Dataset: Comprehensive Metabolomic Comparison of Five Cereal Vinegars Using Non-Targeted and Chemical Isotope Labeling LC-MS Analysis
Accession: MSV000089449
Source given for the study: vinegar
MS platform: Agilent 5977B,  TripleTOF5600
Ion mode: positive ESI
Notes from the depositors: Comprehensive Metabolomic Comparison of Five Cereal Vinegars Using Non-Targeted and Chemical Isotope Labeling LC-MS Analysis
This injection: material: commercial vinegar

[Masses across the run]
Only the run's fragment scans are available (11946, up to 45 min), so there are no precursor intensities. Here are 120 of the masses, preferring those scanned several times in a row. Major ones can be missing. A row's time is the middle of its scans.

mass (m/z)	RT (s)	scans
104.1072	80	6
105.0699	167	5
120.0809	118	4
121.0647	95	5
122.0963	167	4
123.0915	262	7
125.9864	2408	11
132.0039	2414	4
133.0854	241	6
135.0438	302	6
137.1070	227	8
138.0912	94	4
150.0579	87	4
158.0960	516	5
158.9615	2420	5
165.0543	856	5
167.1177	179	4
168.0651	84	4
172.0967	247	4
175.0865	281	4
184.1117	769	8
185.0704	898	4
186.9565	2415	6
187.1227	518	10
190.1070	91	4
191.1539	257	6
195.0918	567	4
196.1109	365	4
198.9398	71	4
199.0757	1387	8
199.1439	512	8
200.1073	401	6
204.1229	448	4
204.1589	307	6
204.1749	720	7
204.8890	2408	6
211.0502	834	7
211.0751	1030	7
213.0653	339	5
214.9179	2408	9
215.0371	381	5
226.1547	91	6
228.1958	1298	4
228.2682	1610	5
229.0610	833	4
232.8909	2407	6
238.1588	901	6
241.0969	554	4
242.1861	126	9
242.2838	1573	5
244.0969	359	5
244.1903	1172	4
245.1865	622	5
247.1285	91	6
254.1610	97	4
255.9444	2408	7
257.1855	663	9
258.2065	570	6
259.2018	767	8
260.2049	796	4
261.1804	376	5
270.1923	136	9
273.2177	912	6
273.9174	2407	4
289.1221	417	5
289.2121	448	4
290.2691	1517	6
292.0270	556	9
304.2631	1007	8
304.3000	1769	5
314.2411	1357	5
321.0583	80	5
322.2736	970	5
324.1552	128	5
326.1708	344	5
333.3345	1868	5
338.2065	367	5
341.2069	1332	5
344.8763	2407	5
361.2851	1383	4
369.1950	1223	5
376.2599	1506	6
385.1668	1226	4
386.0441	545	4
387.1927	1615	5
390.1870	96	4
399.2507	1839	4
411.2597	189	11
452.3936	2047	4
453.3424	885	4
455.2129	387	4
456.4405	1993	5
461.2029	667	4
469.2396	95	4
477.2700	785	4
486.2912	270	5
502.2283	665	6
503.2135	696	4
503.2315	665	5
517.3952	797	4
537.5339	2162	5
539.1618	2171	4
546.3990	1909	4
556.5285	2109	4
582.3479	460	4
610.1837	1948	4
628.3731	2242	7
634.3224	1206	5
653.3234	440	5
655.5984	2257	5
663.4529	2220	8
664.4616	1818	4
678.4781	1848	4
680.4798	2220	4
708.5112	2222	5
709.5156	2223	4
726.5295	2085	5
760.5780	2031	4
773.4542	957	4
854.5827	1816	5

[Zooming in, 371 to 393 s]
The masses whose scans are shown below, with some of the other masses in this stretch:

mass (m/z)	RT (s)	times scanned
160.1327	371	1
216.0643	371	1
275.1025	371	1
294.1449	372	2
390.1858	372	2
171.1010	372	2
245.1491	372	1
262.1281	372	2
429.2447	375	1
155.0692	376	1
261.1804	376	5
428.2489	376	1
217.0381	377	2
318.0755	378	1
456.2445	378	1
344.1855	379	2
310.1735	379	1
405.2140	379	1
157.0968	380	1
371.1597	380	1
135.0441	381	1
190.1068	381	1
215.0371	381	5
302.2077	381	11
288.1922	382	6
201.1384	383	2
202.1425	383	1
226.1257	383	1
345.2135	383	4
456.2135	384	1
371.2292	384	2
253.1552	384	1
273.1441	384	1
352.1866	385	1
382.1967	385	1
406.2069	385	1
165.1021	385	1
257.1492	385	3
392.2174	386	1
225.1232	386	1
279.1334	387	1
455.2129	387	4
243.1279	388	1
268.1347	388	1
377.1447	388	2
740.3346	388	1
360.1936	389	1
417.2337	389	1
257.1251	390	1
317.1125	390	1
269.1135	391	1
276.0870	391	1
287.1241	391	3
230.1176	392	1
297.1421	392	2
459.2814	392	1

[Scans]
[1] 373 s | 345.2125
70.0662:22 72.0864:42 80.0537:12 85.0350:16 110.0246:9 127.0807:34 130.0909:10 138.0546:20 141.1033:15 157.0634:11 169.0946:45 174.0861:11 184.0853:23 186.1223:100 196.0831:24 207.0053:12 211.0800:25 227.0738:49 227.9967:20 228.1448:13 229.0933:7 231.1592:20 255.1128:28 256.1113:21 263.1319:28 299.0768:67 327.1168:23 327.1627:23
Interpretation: Ion formula C15H29N4O5+; adduct and structure open. A better scan would help confirm this.

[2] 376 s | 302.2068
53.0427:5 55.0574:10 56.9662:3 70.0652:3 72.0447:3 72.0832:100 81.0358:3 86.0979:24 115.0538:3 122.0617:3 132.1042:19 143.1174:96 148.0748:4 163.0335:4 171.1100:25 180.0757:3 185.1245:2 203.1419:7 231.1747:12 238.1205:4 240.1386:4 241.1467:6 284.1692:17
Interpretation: Tentative composition C14H28N3O4+. This spectrum alone may not be enough to confirm it.

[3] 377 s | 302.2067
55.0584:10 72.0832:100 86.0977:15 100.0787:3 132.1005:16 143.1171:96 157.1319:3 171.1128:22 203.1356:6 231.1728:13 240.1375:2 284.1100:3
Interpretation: Ion formula C14H28N3O4+; adduct and structure open. Another ion of the same compound would help confirm this.

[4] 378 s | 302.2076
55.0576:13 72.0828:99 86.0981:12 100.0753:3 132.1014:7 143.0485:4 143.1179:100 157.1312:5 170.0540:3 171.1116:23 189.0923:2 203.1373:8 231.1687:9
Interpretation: Ion formula C14H28N3O4+; adduct and structure open. Another ion of the same compound would help confirm this. Much of the strong signal is not assigned to this ion.

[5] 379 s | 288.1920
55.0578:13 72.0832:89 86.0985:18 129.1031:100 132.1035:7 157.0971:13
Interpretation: Ion formula C13H26N3O4+; adduct and structure open. A better scan would help confirm this. Much of the strong signal is not assigned to this ion.

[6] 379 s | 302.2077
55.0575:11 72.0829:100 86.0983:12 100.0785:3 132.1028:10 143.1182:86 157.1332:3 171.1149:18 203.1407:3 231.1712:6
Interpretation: Tentative composition C14H28N3O4+. This spectrum alone may not be enough to confirm it. Much of the strong signal is not assigned to this ion.

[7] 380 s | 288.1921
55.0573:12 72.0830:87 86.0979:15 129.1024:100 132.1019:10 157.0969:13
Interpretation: C13H26N3O4+; most likely C13H25N3O4 as [M+H]+. No structure assigned. A better scan would help confirm this.
Possible structures for C13H25N3O4 [M+H]+ (probability):
Val-Gly-Ile, CCC(C)C(NC(=O)CNC(=O)C(N)C(C)C)C(=O)O 11%
Val-Gly-Leu, CC(C)CC(NC(=O)CNC(=O)C(N)C(C)C)C(=O)O 9%
Gly-Val-Leu, CC(C)CC(NC(=O)C(NC(=O)CN)C(C)C)C(=O)O 3%
none of these 77%

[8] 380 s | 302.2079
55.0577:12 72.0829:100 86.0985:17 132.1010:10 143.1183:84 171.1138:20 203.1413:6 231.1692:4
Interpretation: Tentative composition C14H28N3O4+. Another ion of the same compound would help confirm this. Much of the strong signal is not assigned to this ion.

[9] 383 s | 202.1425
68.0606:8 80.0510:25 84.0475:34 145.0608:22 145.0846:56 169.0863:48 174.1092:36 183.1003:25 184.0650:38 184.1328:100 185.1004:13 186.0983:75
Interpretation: Neutral losses: H2O to 184.1328.

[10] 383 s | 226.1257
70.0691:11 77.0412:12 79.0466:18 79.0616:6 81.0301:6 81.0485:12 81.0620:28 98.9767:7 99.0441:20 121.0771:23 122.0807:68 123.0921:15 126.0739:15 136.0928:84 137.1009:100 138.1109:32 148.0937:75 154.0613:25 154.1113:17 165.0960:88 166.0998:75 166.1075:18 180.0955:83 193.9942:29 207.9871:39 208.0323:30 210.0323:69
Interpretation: Tentative composition C11H17N2O3+. What was isolated is the M+1 isotope of that ion.

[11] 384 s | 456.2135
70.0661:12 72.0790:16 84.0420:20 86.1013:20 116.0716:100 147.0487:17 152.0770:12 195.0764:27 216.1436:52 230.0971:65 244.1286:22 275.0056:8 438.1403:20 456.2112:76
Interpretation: Tentative composition C20H31N4O8+. What was isolated is the M+1 isotope of that ion.

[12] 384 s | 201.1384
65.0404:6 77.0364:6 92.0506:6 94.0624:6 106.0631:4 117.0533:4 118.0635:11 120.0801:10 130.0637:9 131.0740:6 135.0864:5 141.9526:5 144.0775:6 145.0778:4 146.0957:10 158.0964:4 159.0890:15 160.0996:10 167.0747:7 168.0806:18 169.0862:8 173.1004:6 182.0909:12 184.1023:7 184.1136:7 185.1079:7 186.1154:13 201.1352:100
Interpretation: Neutral losses: NH3 to 184.1136. Small ions: 158.0964 C11H12N+, 92.0506 C6H6N+.

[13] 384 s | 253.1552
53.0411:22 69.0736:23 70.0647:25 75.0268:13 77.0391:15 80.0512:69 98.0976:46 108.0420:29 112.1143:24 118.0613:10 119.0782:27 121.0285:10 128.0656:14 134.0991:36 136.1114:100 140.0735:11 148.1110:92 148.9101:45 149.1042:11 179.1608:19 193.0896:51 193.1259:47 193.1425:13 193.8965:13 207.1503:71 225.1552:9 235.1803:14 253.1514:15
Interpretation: Neutral losses: CH2O2 to 207.1503. Small ions: 98.0976 C6H12N+, 77.0391 C6H5+, 70.0647 C4H8N+. Possible markers: 70.0647 (proline immonium).

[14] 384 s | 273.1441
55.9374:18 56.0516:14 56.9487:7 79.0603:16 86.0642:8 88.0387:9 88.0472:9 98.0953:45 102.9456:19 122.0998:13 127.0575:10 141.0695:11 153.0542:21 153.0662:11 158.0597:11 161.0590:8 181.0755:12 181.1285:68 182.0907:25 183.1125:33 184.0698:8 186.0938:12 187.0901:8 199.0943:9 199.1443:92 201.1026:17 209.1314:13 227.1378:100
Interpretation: Neutral losses: C2H2O3 to 199.1443. C12H21N2O5+; most likely C12H20N2O5 as [M+H]+. No structure assigned.

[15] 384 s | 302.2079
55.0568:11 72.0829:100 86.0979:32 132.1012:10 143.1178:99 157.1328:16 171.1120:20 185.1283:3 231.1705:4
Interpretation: Tentative composition C14H28N3O4+. This spectrum alone may not be enough to confirm it.

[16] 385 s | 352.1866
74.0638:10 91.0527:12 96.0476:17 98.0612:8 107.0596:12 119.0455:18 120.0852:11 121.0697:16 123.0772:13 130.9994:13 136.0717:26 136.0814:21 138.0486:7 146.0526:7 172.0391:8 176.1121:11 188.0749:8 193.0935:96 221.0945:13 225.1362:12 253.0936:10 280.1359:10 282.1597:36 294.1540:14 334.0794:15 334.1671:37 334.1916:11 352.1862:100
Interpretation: Tentative composition C17H26N3O5+.

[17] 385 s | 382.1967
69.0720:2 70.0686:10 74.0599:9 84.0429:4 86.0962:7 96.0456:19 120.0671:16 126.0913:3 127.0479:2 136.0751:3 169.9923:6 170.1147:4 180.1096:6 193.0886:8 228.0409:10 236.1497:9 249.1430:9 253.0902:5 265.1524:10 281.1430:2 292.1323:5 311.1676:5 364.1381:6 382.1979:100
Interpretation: Small ions: 96.0456 C5H6NO+, 86.0962 C5H12N+, 74.0599 C3H8NO+. Possible markers: 86.0962 (leucine or isoleucine immonium).

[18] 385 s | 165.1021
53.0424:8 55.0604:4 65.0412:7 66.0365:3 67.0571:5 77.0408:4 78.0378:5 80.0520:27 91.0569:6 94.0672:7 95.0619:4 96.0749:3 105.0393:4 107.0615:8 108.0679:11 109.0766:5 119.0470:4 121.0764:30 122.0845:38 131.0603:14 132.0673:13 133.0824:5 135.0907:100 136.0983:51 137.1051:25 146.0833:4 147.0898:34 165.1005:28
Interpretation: Ion formula C9H13N2O+; adduct and structure open. May be an in-source fragment.

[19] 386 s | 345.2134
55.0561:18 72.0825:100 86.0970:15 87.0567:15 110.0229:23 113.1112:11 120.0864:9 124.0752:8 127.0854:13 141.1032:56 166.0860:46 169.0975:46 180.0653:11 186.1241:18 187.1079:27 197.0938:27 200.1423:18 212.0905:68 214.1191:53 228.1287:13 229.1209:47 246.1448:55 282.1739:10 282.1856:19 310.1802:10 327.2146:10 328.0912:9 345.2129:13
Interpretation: Ion formula C15H29N4O5+; adduct and structure open.

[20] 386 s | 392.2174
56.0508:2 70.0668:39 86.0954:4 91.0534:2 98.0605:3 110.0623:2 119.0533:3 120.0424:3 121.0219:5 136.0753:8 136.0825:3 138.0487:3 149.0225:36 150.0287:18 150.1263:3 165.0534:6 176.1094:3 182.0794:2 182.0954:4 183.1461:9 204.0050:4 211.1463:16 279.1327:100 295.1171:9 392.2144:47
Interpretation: [M+H]+ of C20H29N3O5; a weak lead is Ile-Pro-Tyr, CCC(C)C(N)C(=O)N1CCCC1C(=O)NC(Cc1ccc(O)cc1)C(=O)O or something close to it.
Possible structures for C20H29N3O5 [M+H]+ (probability):
Ile-Pro-Tyr, CCC(C)C(N)C(=O)N1CCCC1C(=O)NC(Cc1ccc(O)cc1)C(=O)O 9%
Leu-Pro-Tyr, CC(C)CC(N)C(=O)N1CCCC1C(=O)NC(Cc1ccc(O)cc1)C(=O)O 6%
none of these 85%

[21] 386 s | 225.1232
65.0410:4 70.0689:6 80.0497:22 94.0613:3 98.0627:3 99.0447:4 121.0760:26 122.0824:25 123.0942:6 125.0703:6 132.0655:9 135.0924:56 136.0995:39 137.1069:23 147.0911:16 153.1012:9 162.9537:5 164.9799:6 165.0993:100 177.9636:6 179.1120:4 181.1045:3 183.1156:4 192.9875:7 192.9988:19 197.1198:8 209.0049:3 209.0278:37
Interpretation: C11H17N2O3+; most likely C11H16N2O3 as [M+H]+. No structure assigned.

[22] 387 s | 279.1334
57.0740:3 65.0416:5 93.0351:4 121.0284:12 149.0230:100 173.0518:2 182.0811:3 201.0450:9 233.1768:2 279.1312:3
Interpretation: Tentative composition C14H19N2O4+.

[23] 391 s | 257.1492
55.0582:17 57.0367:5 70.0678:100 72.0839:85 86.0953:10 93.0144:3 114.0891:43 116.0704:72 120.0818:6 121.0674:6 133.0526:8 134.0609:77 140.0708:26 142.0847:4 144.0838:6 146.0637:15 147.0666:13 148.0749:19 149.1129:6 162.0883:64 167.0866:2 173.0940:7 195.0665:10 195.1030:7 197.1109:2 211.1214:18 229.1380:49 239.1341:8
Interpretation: Ion formula C12H21N2O4+; adduct and structure open. Another ion of the same compound would help confirm this.

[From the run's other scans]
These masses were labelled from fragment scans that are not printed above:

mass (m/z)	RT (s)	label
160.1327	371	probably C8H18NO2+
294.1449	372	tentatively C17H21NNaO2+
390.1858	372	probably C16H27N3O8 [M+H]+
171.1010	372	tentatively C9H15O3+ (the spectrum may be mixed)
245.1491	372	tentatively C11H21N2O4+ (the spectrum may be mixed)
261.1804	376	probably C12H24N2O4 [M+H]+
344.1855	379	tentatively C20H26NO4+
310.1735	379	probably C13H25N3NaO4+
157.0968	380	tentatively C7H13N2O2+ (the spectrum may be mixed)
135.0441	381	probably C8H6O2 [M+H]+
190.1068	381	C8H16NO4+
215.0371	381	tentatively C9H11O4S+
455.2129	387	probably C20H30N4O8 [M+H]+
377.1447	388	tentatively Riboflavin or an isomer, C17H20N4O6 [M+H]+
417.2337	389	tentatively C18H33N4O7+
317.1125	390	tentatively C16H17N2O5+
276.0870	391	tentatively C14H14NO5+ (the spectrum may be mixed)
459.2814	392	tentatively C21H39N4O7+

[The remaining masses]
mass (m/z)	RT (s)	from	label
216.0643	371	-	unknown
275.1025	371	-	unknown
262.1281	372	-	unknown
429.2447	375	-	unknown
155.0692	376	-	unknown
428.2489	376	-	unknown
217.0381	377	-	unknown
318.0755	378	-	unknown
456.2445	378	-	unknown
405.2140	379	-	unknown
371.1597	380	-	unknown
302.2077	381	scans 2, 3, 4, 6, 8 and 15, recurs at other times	tentatively C14H28N3O4+ (perhaps background, or a peak's tail)
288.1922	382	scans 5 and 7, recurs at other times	probably C13H25N3O4 [M+H]+ (perhaps background, or a peak's tail)
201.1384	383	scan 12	unknown
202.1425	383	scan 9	unknown
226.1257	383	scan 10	perhaps an isotope peak of C11H17N2O3+
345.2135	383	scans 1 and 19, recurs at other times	probably C15H29N4O5+ (perhaps background, or a peak's tail)
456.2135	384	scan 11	perhaps an isotope peak of C20H31N4O8+
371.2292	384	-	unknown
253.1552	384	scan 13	unknown
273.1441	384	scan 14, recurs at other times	probably C12H20N2O5 [M+H]+ (perhaps background, or a peak's tail)
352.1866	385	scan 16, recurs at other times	tentatively C17H26N3O5+ (perhaps background, or a peak's tail)
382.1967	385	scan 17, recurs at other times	unknown (perhaps background, or a peak's tail)
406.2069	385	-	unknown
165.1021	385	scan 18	probably C9H13N2O+
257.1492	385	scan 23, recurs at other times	probably C12H21N2O4+ (perhaps background, or a peak's tail)
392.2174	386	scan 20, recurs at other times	tentatively Ile-Pro-Tyr or an isomer, C20H29N3O5 [M+H]+ (perhaps background, or a peak's tail)
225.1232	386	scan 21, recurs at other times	probably C11H16N2O3 [M+H]+ (perhaps background, or a peak's tail)
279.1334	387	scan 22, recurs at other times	tentatively C14H19N2O4+ (perhaps background, or a peak's tail)
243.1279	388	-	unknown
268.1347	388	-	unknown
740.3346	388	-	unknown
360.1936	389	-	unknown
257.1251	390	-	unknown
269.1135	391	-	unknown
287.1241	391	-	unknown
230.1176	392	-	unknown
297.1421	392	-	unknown